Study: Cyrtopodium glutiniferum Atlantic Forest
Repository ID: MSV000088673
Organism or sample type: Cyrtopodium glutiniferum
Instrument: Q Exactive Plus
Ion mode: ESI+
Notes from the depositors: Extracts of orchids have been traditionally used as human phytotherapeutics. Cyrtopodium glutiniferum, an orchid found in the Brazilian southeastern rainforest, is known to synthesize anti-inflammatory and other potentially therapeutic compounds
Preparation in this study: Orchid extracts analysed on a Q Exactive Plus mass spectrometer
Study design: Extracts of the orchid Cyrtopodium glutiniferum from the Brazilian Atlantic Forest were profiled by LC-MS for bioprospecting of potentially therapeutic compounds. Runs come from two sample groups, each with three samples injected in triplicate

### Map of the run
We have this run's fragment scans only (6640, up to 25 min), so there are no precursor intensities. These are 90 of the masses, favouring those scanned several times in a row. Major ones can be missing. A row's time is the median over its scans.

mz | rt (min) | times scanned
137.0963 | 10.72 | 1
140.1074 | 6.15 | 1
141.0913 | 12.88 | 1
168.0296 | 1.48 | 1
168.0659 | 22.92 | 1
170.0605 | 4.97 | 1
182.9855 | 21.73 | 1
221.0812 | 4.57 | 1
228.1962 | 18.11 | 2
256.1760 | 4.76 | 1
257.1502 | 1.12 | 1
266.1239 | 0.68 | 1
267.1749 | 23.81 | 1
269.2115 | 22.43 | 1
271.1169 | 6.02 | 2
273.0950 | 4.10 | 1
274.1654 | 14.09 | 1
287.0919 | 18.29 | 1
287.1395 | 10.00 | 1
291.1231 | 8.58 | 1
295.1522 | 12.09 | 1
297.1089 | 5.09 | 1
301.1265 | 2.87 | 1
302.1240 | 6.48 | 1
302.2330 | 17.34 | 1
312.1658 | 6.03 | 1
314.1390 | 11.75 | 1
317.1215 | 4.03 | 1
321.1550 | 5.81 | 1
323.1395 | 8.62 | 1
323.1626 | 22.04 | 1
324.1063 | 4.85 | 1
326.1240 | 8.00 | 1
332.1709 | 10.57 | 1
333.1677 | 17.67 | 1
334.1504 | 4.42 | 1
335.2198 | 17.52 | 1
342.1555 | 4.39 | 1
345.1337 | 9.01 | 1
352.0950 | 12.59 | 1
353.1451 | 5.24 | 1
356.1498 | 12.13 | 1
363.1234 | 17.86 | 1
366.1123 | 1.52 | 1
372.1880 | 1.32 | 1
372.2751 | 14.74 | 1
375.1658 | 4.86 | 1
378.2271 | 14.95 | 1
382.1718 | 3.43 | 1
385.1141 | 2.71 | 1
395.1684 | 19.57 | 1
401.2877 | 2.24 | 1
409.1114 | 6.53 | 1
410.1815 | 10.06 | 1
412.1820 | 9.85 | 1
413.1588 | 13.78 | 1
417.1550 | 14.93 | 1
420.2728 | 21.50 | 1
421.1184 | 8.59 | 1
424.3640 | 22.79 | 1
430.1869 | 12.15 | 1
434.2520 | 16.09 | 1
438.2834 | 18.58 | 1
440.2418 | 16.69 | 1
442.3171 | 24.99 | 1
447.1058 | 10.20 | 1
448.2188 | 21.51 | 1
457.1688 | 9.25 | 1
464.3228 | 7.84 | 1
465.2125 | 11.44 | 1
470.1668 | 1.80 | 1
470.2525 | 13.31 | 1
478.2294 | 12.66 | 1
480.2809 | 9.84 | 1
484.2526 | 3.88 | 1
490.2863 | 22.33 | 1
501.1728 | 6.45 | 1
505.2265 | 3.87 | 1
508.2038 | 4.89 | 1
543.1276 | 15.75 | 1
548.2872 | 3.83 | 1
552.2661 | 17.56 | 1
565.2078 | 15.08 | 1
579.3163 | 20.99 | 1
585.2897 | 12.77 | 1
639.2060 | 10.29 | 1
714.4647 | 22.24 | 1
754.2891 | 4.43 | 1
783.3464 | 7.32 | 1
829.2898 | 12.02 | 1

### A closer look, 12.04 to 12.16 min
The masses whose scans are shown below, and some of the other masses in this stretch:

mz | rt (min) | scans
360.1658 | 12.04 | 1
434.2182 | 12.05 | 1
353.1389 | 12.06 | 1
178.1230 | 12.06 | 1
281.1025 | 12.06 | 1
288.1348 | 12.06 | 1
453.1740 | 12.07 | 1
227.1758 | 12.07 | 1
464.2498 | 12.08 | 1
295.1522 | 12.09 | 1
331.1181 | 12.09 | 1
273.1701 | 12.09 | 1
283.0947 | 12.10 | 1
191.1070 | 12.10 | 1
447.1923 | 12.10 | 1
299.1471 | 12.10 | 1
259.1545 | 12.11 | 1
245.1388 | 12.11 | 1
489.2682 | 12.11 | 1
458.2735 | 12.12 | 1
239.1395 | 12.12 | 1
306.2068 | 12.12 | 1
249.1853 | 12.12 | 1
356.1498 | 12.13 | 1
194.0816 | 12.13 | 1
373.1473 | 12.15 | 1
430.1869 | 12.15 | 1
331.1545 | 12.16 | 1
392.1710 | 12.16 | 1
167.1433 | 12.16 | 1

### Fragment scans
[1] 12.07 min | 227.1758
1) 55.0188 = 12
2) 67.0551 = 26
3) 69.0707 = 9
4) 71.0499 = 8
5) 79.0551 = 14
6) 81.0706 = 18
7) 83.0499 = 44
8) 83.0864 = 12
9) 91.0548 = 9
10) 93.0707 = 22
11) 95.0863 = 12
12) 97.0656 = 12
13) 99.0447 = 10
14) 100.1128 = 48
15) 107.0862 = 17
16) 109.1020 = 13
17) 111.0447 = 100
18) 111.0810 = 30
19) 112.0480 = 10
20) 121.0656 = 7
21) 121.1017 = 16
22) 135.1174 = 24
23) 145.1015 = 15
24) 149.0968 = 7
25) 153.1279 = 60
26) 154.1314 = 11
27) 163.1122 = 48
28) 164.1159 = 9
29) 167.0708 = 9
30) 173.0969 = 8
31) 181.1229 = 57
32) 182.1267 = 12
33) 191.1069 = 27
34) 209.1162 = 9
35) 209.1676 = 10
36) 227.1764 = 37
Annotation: Best ion formula, uncertain: C12H23N2O2+.
Peak formulas, by exact mass: m/z 227.1764 C12H23N2O2+ (precursor); m/z 181.1229 C11H17O2+ (loss of CH6N2); m/z 163.1122 C11H15O+; m/z 153.1279 C10H17O+ (loss of C2H6N2O); m/z 149.0968 C10H13O+; m/z 145.1015 C11H13+; m/z 135.1174 C10H15+ (loss of C2H8N2O2); m/z 121.1017 C9H13+; m/z 121.0656 C8H9O+; m/z 111.0810 C7H11O+; m/z 111.0447 C6H7O2+; m/z 109.1020 C8H13+; m/z 107.0862 C8H11+; m/z 100.1128 C6H14N+; m/z 99.0447 C5H7O2+; m/z 97.0656 C6H9O+; m/z 95.0863 C7H11+; m/z 93.0707 C7H9+; m/z 91.0548 C7H7+; m/z 83.0864 C6H11+; m/z 83.0499 C5H7O+; m/z 81.0706 C6H9+; m/z 79.0551 C6H7+; m/z 71.0499 C4H7O+; m/z 69.0707 C5H9+; m/z 67.0551 C5H7+; m/z 55.0188 C3H3O+

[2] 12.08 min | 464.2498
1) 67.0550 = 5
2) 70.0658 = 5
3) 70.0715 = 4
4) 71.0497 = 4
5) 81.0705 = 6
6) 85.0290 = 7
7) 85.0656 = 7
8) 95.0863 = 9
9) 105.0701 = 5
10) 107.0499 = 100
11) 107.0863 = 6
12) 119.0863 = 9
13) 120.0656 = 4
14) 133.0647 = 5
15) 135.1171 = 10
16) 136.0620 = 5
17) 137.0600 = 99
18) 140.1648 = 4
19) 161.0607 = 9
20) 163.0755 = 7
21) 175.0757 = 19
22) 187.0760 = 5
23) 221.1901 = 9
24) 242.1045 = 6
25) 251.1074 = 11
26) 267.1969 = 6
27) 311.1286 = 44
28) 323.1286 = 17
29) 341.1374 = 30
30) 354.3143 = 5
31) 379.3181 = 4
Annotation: By mass alone: 136.0620 C5H6N5+, 135.1171 C10H15+, 119.0863 C9H11+, 107.0863 C8H11+, 107.0499 C7H7O+, 105.0701 C8H9+, 95.0863 C7H11+, 85.0656 C5H9O+, 85.0290 C4H5O2+, 81.0705 C6H9+, 70.0658 C4H8N+, 67.0550 C5H7+. No confident formula. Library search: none.

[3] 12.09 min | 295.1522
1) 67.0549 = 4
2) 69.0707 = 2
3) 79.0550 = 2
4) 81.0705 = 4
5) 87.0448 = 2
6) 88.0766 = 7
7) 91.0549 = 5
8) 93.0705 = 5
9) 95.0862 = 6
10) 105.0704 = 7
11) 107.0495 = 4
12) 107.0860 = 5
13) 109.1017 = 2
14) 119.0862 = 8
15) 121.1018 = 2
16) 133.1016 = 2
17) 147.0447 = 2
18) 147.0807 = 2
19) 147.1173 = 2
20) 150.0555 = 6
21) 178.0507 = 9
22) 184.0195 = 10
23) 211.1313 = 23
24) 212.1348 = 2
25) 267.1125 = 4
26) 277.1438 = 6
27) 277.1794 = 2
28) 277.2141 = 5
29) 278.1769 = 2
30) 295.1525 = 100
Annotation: Likely formula C14H24O5 ([M+Na]+, ion C14H24NaO5+).
Peak formulas, by exact mass: m/z 295.1525 C14H24NaO5+ (precursor); m/z 211.1313 C10H20NaO3+ (loss of C4H4O2); m/z 147.1173 C11H15+; m/z 147.0807 C10H11O+; m/z 147.0447 C9H7O2+; m/z 133.1016 C10H13+; m/z 121.1018 C9H13+; m/z 119.0862 C9H11+; m/z 109.1017 C8H13+; m/z 107.0860 C8H11+; m/z 107.0495 C7H7O+; m/z 105.0704 C8H9+; m/z 95.0862 C7H11+; m/z 93.0705 C7H9+; m/z 91.0549 C7H7+; m/z 87.0448 C4H7O2+; m/z 81.0705 C6H9+; m/z 79.0550 C6H7+; m/z 69.0707 C5H9+; m/z 67.0549 C5H7+

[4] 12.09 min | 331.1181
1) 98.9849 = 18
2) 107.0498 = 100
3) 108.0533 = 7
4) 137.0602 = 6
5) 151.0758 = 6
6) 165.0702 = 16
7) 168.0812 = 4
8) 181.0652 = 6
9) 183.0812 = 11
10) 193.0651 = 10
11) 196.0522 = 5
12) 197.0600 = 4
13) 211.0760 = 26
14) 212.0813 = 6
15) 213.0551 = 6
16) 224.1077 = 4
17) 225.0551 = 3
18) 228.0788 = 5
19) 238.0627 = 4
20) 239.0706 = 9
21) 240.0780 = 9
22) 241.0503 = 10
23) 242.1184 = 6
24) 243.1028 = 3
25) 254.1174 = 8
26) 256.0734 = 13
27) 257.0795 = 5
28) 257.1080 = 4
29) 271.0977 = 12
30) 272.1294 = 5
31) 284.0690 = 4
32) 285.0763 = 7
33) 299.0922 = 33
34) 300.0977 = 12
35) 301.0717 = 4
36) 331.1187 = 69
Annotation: Likely formula C18H18O6 ([M+H]+, ion C18H19O6+).
Peak formulas, by exact mass: m/z 331.1187 C18H19O6+ (precursor); m/z 299.0922 C17H15O5+ (loss of CH4O); m/z 285.0763 C16H13O5+ (loss of C2H6O); m/z 271.0977 C16H15O4+ (loss of C2H4O2); m/z 256.0734 C15H12O4+•; m/z 241.0503 C14H9O4+ (loss of C4H10O2); m/z 239.0706 C15H11O3+ (loss of C3H8O3); m/z 213.0551 C13H9O3+; m/z 211.0760 C14H11O2+; m/z 193.0651 C14H9O+; m/z 183.0812 C13H11O+; m/z 181.0652 C13H9O+; m/z 165.0702 C13H9+; m/z 151.0758 C9H11O2+; m/z 137.0602 C8H9O2+; m/z 107.0498 C7H7O+

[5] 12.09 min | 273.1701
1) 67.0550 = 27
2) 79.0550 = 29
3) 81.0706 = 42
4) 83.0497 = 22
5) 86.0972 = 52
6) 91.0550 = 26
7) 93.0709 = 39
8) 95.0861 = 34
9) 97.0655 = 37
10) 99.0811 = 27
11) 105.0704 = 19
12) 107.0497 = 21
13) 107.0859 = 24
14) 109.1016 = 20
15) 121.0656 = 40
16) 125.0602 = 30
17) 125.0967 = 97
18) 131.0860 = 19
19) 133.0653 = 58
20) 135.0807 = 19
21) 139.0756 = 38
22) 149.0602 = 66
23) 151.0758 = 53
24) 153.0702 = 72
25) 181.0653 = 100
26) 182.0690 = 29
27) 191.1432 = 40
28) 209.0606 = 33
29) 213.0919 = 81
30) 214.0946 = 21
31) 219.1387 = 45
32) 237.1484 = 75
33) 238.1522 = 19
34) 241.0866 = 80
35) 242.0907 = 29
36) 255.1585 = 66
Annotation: Precursor loses 3 H2O to 219.1387. By mass alone: 125.0967 C8H13O+, 125.0602 C7H9O2+, 109.1016 C8H13+, 107.0859 C8H11+, 99.0811 C6H11O+, 97.0655 C6H9O+, 95.0861 C7H11+, 86.0972 C5H12N+, 83.0497 C5H7O+, 81.0706 C6H9+, 79.0550 C6H7+, 67.0550 C5H7+. No confident formula. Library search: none.

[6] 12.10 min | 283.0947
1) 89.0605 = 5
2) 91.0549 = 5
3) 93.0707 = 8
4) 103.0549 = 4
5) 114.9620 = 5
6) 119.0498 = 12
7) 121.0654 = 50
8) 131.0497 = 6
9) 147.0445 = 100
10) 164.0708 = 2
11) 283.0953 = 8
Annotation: Likely formula C12H20O5 ([M+K]+, ion C12H20KO5+). Another ion of the same compound would help confirm this.
Peak formulas, by exact mass: m/z 283.0953 C12H20KO5+ (precursor); m/z 147.0445 C9H7O2+; m/z 131.0497 C9H7O+; m/z 121.0654 C8H9O+; m/z 119.0498 C8H7O+; m/z 103.0549 C8H7+; m/z 93.0707 C7H9+; m/z 91.0549 C7H7+; m/z 89.0605 C4H9O2+

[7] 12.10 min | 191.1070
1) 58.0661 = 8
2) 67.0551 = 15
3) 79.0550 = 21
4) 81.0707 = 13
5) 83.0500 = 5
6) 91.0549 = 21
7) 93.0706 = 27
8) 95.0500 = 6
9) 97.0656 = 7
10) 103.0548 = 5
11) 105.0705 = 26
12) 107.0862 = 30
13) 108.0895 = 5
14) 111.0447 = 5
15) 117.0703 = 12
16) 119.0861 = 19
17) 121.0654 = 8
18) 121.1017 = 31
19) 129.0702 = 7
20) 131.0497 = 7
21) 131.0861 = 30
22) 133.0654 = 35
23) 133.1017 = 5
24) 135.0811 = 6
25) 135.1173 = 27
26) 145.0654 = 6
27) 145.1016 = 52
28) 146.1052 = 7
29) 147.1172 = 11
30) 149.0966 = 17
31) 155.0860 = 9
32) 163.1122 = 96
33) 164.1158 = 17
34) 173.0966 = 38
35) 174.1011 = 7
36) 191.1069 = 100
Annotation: Composition C12H15O2+; not identified further.
Peak formulas, by exact mass: m/z 191.1069 C12H15O2+ (precursor); m/z 173.0966 C12H13O+ (loss of H2O); m/z 163.1122 C11H15O+ (loss of CO); m/z 155.0860 C12H11+ (loss of 2 H2O); m/z 149.0966 C10H13O+ (loss of C2H2O); m/z 147.1172 C11H15+ (loss of CO2); m/z 145.1016 C11H13+ (loss of CH2O2); m/z 145.0654 C10H9O+ (loss of C2H6O); m/z 135.1173 C10H15+ (loss of C2O2); m/z 135.0811 C9H11O+ (loss of C3H4O); m/z 133.1017 C10H13+ (loss of C2H2O2); m/z 133.0654 C9H9O+ (loss of C3H6O); m/z 131.0861 C10H11+ (loss of C2H4O2); m/z 131.0497 C9H7O+ (loss of C3H8O); m/z 129.0702 C10H9+ (loss of C2H6O2); m/z 121.1017 C9H13+ (loss of C3H2O2); m/z 121.0654 C8H9O+ (loss of C4H6O); m/z 119.0861 C9H11+ (loss of C3H4O2); m/z 117.0703 C9H9+ (loss of C3H6O2); m/z 111.0447 C6H7O2+ (loss of C6H8); m/z 107.0862 C8H11+ (loss of C4H4O2); m/z 105.0705 C8H9+ (loss of C4H6O2); m/z 103.0548 C8H7+ (loss of C4H8O2); m/z 97.0656 C6H9O+ (loss of C6H6O); m/z 95.0500 C6H7O+ (loss of C6H8O); m/z 93.0706 C7H9+ (loss of C5H6O2); m/z 91.0549 C7H7+; m/z 83.0500 C5H7O+; m/z 81.0707 C6H9+; m/z 79.0550 C6H7+; m/z 67.0551 C5H7+

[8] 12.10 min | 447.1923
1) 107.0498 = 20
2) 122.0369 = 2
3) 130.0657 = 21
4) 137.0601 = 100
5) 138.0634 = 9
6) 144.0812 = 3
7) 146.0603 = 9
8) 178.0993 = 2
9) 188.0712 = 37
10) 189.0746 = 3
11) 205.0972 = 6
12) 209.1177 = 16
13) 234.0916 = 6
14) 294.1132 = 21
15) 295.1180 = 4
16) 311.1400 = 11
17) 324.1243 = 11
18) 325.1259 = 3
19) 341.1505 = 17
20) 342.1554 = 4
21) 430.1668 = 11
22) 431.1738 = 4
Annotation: Likely formula C26H26N2O5 ([M+H]+, ion C26H27N2O5+).
Peak formulas, by exact mass: m/z 430.1668 C26H24NO5+ (loss of NH3); m/z 341.1505 C19H21N2O4+; m/z 324.1243 C19H18NO4+; m/z 311.1400 C18H19N2O3+; m/z 294.1132 C18H16NO3+; m/z 234.0916 C16H12NO+; m/z 209.1177 C12H17O3+; m/z 205.0972 C11H13N2O2+; m/z 188.0712 C11H10NO2+; m/z 146.0603 C9H8NO+; m/z 137.0601 C8H9O2+; m/z 130.0657 C9H8N+; m/z 107.0498 C7H7O+

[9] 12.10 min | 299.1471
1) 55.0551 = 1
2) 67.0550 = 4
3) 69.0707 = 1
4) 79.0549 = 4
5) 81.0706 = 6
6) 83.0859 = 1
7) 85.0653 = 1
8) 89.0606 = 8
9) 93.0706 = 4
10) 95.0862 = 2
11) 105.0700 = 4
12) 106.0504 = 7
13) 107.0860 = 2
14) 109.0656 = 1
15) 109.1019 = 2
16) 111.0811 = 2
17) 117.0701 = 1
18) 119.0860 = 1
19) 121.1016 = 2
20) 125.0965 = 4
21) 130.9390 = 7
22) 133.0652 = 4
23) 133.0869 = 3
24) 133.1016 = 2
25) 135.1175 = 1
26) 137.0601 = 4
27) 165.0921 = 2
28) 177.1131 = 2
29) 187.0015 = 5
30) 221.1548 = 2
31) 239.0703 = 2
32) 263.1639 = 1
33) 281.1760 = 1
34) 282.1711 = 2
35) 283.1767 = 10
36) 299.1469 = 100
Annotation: Best ion formula, uncertain: C13H24NaO6+. The call may need more than this one scan.
Peak formulas, by exact mass: m/z 299.1469 C13H24NaO6+ (precursor); m/z 177.1131 C8H17O4+; m/z 165.0921 C10H13O2+; m/z 137.0601 C8H9O2+; m/z 135.1175 C10H15+; m/z 133.1016 C10H13+; m/z 133.0869 C6H13O3+; m/z 133.0652 C9H9O+; m/z 125.0965 C8H13O+; m/z 121.1016 C9H13+; m/z 119.0860 C9H11+; m/z 117.0701 C9H9+; m/z 111.0811 C7H11O+; m/z 109.1019 C8H13+; m/z 109.0656 C7H9O+; m/z 107.0860 C8H11+; m/z 105.0700 C8H9+; m/z 95.0862 C7H11+; m/z 93.0706 C7H9+; m/z 89.0606 C4H9O2+; m/z 85.0653 C5H9O+; m/z 83.0859 C6H11+; m/z 81.0706 C6H9+; m/z 79.0549 C6H7+; m/z 69.0707 C5H9+; m/z 67.0550 C5H7+; m/z 55.0551 C4H7+

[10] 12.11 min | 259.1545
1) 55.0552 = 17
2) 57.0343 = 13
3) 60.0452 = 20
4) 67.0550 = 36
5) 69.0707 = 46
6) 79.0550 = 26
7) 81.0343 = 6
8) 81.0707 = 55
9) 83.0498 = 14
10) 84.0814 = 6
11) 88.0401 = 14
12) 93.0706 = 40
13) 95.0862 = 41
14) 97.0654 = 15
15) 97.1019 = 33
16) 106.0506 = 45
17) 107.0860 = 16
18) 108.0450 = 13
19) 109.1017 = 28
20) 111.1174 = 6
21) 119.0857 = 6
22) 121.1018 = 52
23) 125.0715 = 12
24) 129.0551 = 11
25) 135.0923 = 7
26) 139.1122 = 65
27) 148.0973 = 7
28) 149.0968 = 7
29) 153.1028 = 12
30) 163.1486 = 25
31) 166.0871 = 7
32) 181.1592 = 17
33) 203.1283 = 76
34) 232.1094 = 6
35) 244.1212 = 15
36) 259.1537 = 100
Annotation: Precursor loses C6H10O5 to 97.1019. By mass alone: 153.1028 C8H13N2O+, 139.1122 C9H15O+, 135.0923 C8H11N2+, 129.0551 C6H9O3+, 125.0715 C6H9N2O+, 121.1018 C9H13+, 111.1174 C8H15+, 109.1017 C8H13+, 108.0450 C6H6NO+, 107.0860 C8H11+, 97.1019 C7H13+, 97.0654 C6H9O+, 95.0862 C7H11+, 93.0706 C7H9+, 84.0814 C5H10N+, 83.0498 C5H7O+, 81.0707 C6H9+, 81.0343 C5H5O+, 79.0550 C6H7+, 67.0550 C5H7+, 60.0452 C2H6NO+. No confident formula. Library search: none.

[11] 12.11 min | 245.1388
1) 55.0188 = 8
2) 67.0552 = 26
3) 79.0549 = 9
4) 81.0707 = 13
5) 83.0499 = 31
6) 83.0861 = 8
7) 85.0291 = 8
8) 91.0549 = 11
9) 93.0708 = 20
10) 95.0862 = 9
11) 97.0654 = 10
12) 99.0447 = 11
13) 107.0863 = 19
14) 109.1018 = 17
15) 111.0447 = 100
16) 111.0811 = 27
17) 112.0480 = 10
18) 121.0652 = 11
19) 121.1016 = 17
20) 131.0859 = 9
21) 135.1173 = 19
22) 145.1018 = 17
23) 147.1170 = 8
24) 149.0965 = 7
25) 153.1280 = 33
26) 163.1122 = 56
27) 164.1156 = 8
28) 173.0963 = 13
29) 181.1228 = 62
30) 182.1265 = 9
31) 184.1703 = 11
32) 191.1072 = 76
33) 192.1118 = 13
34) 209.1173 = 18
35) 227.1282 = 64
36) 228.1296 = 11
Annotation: Elutes with scan 6, and together they fit one molecule, C12H20O5, as [M+K]+ there and [M+H]+ here. That would make the ion C12H21O5+.
Chance of each structure for C12H20O5 [M+H]+: 4-Oxododecanedioic acid, O=C(O)CCCCCCCC(=O)CCC(=O)O (0.18); other (0.82)
Peak formulas, by exact mass: m/z 227.1282 C12H19O4+ (loss of H2O); m/z 191.1072 C12H15O2+ (loss of 3 H2O); m/z 181.1228 C11H17O2+ (loss of CH2O2 + H2O); m/z 173.0963 C12H13O+; m/z 163.1122 C11H15O+; m/z 153.1280 C10H17O+ (loss of C2H4O4); m/z 149.0965 C10H13O+; m/z 147.1170 C11H15+; m/z 145.1018 C11H13+; m/z 135.1173 C10H15+; m/z 131.0859 C10H11+; m/z 121.1016 C9H13+; m/z 121.0652 C8H9O+; m/z 111.0811 C7H11O+; m/z 111.0447 C6H7O2+; m/z 109.1018 C8H13+; m/z 107.0863 C8H11+; m/z 99.0447 C5H7O2+; m/z 97.0654 C6H9O+; m/z 95.0862 C7H11+; m/z 93.0708 C7H9+; m/z 91.0549 C7H7+; m/z 85.0291 C4H5O2+; m/z 83.0861 C6H11+; m/z 83.0499 C5H7O+; m/z 81.0707 C6H9+; m/z 79.0549 C6H7+; m/z 67.0552 C5H7+; m/z 55.0188 C3H3O+

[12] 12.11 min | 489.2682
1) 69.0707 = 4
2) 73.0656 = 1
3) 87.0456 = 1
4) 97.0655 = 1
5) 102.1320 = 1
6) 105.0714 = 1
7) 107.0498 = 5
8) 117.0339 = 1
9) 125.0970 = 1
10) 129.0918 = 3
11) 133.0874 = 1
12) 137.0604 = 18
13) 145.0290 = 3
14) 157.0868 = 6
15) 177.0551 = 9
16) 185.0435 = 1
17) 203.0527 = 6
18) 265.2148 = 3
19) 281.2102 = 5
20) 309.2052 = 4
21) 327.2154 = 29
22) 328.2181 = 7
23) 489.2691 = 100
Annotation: Likely formula C22H42O10 ([M+Na]+, ion C22H42NaO10+).
Peak formulas, by exact mass: m/z 489.2691 C22H42NaO10+ (precursor); m/z 327.2154 C16H32NaO5+; m/z 309.2052 C16H30NaO4+; m/z 281.2102 C15H30NaO3+; m/z 265.2148 C15H30NaO2+; m/z 203.0527 C6H12NaO6+; m/z 185.0435 C6H10NaO5+; m/z 177.0551 C10H9O3+; m/z 157.0868 C8H13O3+; m/z 145.0290 C9H5O2+; m/z 137.0604 C8H9O2+; m/z 129.0918 C7H13O2+; m/z 107.0498 C7H7O+; m/z 69.0707 C5H9+

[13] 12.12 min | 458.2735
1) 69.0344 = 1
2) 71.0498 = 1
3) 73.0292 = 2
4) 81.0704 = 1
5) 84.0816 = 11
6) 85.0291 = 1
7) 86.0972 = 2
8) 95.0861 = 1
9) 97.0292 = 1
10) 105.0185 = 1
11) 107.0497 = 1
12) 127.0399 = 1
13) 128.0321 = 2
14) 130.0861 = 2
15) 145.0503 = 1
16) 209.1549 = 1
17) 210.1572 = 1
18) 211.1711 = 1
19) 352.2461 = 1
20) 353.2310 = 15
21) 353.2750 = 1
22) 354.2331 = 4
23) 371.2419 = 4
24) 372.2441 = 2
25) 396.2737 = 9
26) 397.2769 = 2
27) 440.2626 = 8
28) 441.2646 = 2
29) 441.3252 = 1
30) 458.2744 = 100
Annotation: Likely formula C21H41NO8 ([M+Na]+, ion C21H41NNaO8+).
Peak formulas, by exact mass: m/z 458.2744 C21H41NNaO8+ (precursor); m/z 396.2737 C20H39NNaO5+ (loss of CH2O3); m/z 371.2419 C18H36NaO6+ (loss of C3H5NO2); m/z 353.2310 C18H34NaO5+; m/z 211.1711 C13H23O2+; m/z 209.1549 C13H21O2+; m/z 130.0861 C6H12NO2+; m/z 128.0321 C3H7NNaO3+; m/z 127.0399 C6H7O3+; m/z 107.0497 C7H7O+; m/z 97.0292 C5H5O2+; m/z 95.0861 C7H11+; m/z 86.0972 C5H12N+; m/z 85.0291 C4H5O2+; m/z 84.0816 C5H10N+; m/z 73.0292 C3H5O2+; m/z 69.0344 C4H5O+

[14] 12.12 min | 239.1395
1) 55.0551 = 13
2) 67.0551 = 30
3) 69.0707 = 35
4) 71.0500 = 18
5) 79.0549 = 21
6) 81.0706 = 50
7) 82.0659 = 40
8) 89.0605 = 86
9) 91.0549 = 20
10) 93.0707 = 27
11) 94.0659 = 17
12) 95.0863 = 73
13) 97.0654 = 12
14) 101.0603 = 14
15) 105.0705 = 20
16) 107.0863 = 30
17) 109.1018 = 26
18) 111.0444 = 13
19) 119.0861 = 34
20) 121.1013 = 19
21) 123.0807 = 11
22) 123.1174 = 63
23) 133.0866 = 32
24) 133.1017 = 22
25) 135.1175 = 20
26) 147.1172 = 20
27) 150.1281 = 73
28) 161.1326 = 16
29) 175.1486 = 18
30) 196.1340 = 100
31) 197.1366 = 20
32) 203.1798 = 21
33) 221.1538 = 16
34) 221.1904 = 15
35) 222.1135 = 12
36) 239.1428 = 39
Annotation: Likely formula C12H18N2O3 ([M+H]+, ion C12H19N2O3+).
Chance of each structure for C12H18N2O3 [M+H]+: Secobarbital, C=CCC1(C(C)CCC)C(O)=NC(=O)N=C1O (0.14); other (0.86)
Peak formulas, by exact mass: m/z 239.1428 C12H19N2O3+ (precursor); m/z 222.1135 C12H16NO3+ (loss of NH3); m/z 196.1340 C11H18NO2+ (loss of HNCO); m/z 150.1281 C10H16N+ (loss of C2H3NO3); m/z 147.1172 C11H15+ (loss of CH4N2O3); m/z 135.1175 C10H15+; m/z 133.1017 C10H13+; m/z 123.1174 C9H15+; m/z 123.0807 C8H11O+; m/z 121.1013 C9H13+; m/z 119.0861 C9H11+; m/z 111.0444 C6H7O2+; m/z 109.1018 C8H13+; m/z 107.0863 C8H11+; m/z 105.0705 C8H9+; m/z 101.0603 C5H9O2+; m/z 97.0654 C6H9O+; m/z 95.0863 C7H11+; m/z 94.0659 C6H8N+; m/z 93.0707 C7H9+; m/z 91.0549 C7H7+; m/z 82.0659 C5H8N+; m/z 81.0706 C6H9+; m/z 79.0549 C6H7+; m/z 71.0500 C4H7O+; m/z 69.0707 C5H9+; m/z 67.0551 C5H7+; m/z 55.0551 C4H7+

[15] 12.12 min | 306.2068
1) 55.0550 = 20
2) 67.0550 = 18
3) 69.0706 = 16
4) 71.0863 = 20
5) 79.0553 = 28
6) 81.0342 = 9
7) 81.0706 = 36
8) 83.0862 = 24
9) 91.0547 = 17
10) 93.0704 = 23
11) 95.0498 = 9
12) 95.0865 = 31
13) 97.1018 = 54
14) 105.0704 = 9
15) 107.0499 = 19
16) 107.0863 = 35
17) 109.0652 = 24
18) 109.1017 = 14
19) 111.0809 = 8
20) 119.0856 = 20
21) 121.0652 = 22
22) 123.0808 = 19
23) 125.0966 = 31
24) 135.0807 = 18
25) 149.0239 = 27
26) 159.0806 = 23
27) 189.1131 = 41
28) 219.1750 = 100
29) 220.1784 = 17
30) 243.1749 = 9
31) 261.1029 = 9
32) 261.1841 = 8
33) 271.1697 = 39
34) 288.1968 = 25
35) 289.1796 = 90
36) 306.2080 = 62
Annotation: Composition C18H28NO3+; not identified further.
Peak formulas, by exact mass: m/z 306.2080 C18H28NO3+ (precursor); m/z 288.1968 C18H26NO2+ (loss of H2O); m/z 271.1697 C18H23O2+ (loss of H2O + NH3); m/z 243.1749 C17H23O+ (loss of CH5NO2); m/z 219.1750 C15H23O+ (loss of C3H5NO2); m/z 159.0806 C11H11O+; m/z 149.0239 C8H5O3+; m/z 135.0807 C9H11O+; m/z 125.0966 C8H13O+; m/z 123.0808 C8H11O+; m/z 121.0652 C8H9O+; m/z 119.0856 C9H11+; m/z 111.0809 C7H11O+; m/z 109.1017 C8H13+; m/z 109.0652 C7H9O+; m/z 107.0863 C8H11+; m/z 107.0499 C7H7O+; m/z 105.0704 C8H9+; m/z 97.1018 C7H13+; m/z 95.0865 C7H11+; m/z 95.0498 C6H7O+; m/z 93.0704 C7H9+; m/z 91.0547 C7H7+; m/z 83.0862 C6H11+; m/z 81.0706 C6H9+; m/z 81.0342 C5H5O+; m/z 79.0553 C6H7+; m/z 71.0863 C5H11+; m/z 69.0706 C5H9+; m/z 67.0550 C5H7+; m/z 55.0550 C4H7+

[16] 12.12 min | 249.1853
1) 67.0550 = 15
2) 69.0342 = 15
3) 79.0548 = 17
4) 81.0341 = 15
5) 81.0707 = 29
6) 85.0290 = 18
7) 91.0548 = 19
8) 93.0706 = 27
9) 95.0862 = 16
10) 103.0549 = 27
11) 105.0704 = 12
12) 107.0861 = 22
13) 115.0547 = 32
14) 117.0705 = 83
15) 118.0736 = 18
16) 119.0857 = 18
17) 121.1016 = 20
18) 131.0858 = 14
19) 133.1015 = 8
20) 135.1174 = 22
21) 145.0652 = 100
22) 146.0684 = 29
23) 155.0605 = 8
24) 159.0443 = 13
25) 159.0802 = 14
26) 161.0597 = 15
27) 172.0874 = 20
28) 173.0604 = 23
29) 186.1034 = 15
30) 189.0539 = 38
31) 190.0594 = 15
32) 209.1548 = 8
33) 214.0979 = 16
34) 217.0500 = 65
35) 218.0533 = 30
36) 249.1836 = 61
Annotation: By mass alone: 135.1174 C10H15+, 133.1015 C10H13+, 131.0858 C10H11+, 121.1016 C9H13+, 119.0857 C9H11+, 117.0705 C9H9+, 107.0861 C8H11+, 105.0704 C8H9+, 103.0549 C8H7+, 95.0862 C7H11+, 93.0706 C7H9+, 91.0548 C7H7+, 85.0290 C4H5O2+, 81.0707 C6H9+, 81.0341 C5H5O+, 79.0548 C6H7+, 69.0342 C4H5O+, 67.0550 C5H7+. No confident formula. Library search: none.

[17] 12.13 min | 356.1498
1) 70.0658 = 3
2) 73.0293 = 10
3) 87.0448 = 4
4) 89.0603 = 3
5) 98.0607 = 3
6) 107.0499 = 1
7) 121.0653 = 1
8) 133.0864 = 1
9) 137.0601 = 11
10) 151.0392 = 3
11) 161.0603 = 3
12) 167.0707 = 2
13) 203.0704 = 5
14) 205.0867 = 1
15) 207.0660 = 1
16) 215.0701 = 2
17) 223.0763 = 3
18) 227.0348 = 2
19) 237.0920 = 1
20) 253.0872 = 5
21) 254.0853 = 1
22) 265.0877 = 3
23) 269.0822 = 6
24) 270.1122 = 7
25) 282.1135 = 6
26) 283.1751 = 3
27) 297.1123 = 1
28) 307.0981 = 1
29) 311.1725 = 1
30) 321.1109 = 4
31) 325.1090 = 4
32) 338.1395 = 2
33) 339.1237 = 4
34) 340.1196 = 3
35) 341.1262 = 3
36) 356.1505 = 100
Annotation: Best ion formula, uncertain: C20H22NO5+.
Peak formulas, by exact mass: m/z 356.1505 C20H22NO5+ (precursor); m/z 340.1196 C19H18NO5+ (loss of CH4); m/z 339.1237 C20H19O5+ (loss of NH3); m/z 338.1395 C20H20NO4+ (loss of H2O); m/z 325.1090 C19H17O5+ (loss of CH5N); m/z 307.0981 C19H15O4+; m/z 282.1135 C17H16NO3+ (loss of C3H6O2); m/z 269.0822 C16H13O4+ (loss of C4H9NO); m/z 265.0877 C17H13O3+ (loss of C3H9NO2); m/z 253.0872 C16H13O3+; m/z 237.0920 C16H13O2+; m/z 227.0348 C13H7O4+; m/z 223.0763 C15H11O2+; m/z 207.0660 C11H11O4+; m/z 205.0867 C12H13O3+; m/z 203.0704 C12H11O3+; m/z 167.0707 C9H11O3+; m/z 161.0603 C10H9O2+; m/z 151.0392 C8H7O3+; m/z 137.0601 C8H9O2+; m/z 121.0653 C8H9O+; m/z 107.0499 C7H7O+; m/z 87.0448 C4H7O2+; m/z 73.0293 C3H5O2+

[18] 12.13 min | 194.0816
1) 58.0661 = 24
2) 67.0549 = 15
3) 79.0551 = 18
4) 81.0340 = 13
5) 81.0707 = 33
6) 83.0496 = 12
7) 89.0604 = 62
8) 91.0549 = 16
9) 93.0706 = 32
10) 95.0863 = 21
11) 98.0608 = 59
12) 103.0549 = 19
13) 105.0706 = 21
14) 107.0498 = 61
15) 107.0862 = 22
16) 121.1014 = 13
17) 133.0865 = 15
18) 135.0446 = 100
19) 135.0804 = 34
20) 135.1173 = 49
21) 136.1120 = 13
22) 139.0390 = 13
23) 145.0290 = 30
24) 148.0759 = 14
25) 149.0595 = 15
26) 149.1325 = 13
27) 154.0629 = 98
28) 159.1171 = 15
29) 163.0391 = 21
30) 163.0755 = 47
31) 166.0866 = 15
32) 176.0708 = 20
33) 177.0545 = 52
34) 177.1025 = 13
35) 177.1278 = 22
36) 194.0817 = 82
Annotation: Composition C10H12NO3+; not identified further.
Peak formulas, by exact mass: m/z 194.0817 C10H12NO3+ (precursor); m/z 176.0708 C10H10NO2+ (loss of H2O); m/z 166.0866 C9H12NO2+ (loss of CO); m/z 163.0391 C9H7O3+ (loss of CH5N); m/z 154.0629 C8H10O3+•; m/z 149.0595 C9H9O2+ (loss of CH3NO); m/z 148.0759 C9H10NO+ (loss of CH2O2); m/z 145.0290 C9H5O2+; m/z 139.0390 C7H7O3+ (loss of C3H5N); m/z 135.0804 C9H11O+ (loss of CHNO2); m/z 135.0446 C8H7O2+ (loss of C2H5NO); m/z 107.0862 C8H11+ (loss of C2HNO3); m/z 107.0498 C7H7O+ (loss of C3H5NO2); m/z 105.0706 C8H9+ (loss of C2H3NO3); m/z 103.0549 C8H7+ (loss of C2H5NO3); m/z 98.0608 C5H8NO+ (loss of C5H4O2); m/z 95.0863 C7H11+ (loss of C3HNO3); m/z 93.0706 C7H9+; m/z 91.0549 C7H7+; m/z 89.0604 C4H9O2+; m/z 83.0496 C5H7O+; m/z 81.0707 C6H9+; m/z 81.0340 C5H5O+; m/z 79.0551 C6H7+; m/z 67.0549 C5H7+; m/z 58.0661 C3H8N+

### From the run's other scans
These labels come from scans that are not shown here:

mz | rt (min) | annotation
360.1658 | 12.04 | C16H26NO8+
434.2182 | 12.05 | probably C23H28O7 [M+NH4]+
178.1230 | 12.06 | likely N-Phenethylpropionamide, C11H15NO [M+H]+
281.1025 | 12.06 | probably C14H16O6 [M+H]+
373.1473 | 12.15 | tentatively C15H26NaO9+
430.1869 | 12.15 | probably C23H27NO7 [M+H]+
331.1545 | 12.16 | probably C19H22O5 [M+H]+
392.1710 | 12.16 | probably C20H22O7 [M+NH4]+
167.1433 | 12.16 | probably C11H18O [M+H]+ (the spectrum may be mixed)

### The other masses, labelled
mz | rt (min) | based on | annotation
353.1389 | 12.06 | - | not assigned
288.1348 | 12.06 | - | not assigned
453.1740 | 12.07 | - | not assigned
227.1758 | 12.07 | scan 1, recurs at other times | tentatively C12H23N2O2+ (perhaps background, or a peak's tail)
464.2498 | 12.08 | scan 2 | not assigned
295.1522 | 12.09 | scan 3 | probably C14H24O5 [M+Na]+
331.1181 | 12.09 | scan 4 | probably C18H18O6 [M+H]+
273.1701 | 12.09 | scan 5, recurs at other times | not assigned (perhaps background, or a peak's tail)
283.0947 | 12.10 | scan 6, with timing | probably [M+K]+ of the molecule that gives 245.1388 (C12H20O5)
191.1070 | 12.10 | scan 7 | C12H15O2+
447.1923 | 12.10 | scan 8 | probably C26H26N2O5 [M+H]+
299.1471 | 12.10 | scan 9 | tentatively C13H24NaO6+
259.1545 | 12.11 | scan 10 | not assigned
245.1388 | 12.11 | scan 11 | probably C12H20O5 [M+H]+
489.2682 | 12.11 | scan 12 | probably C22H42O10 [M+Na]+
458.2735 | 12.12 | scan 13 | probably C21H41NO8 [M+Na]+
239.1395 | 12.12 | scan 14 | probably C12H18N2O3 [M+H]+
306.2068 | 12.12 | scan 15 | C18H28NO3+
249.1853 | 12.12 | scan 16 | not assigned
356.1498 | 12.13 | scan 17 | tentatively C20H22NO5+
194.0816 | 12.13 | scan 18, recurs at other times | C10H12NO3+ (perhaps background, or a peak's tail)

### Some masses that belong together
- At 12.11 min, 2 masses probably come from one molecule, C12H20O5: 245.1388 [M+H]+ and 283.0947 [M+K]+.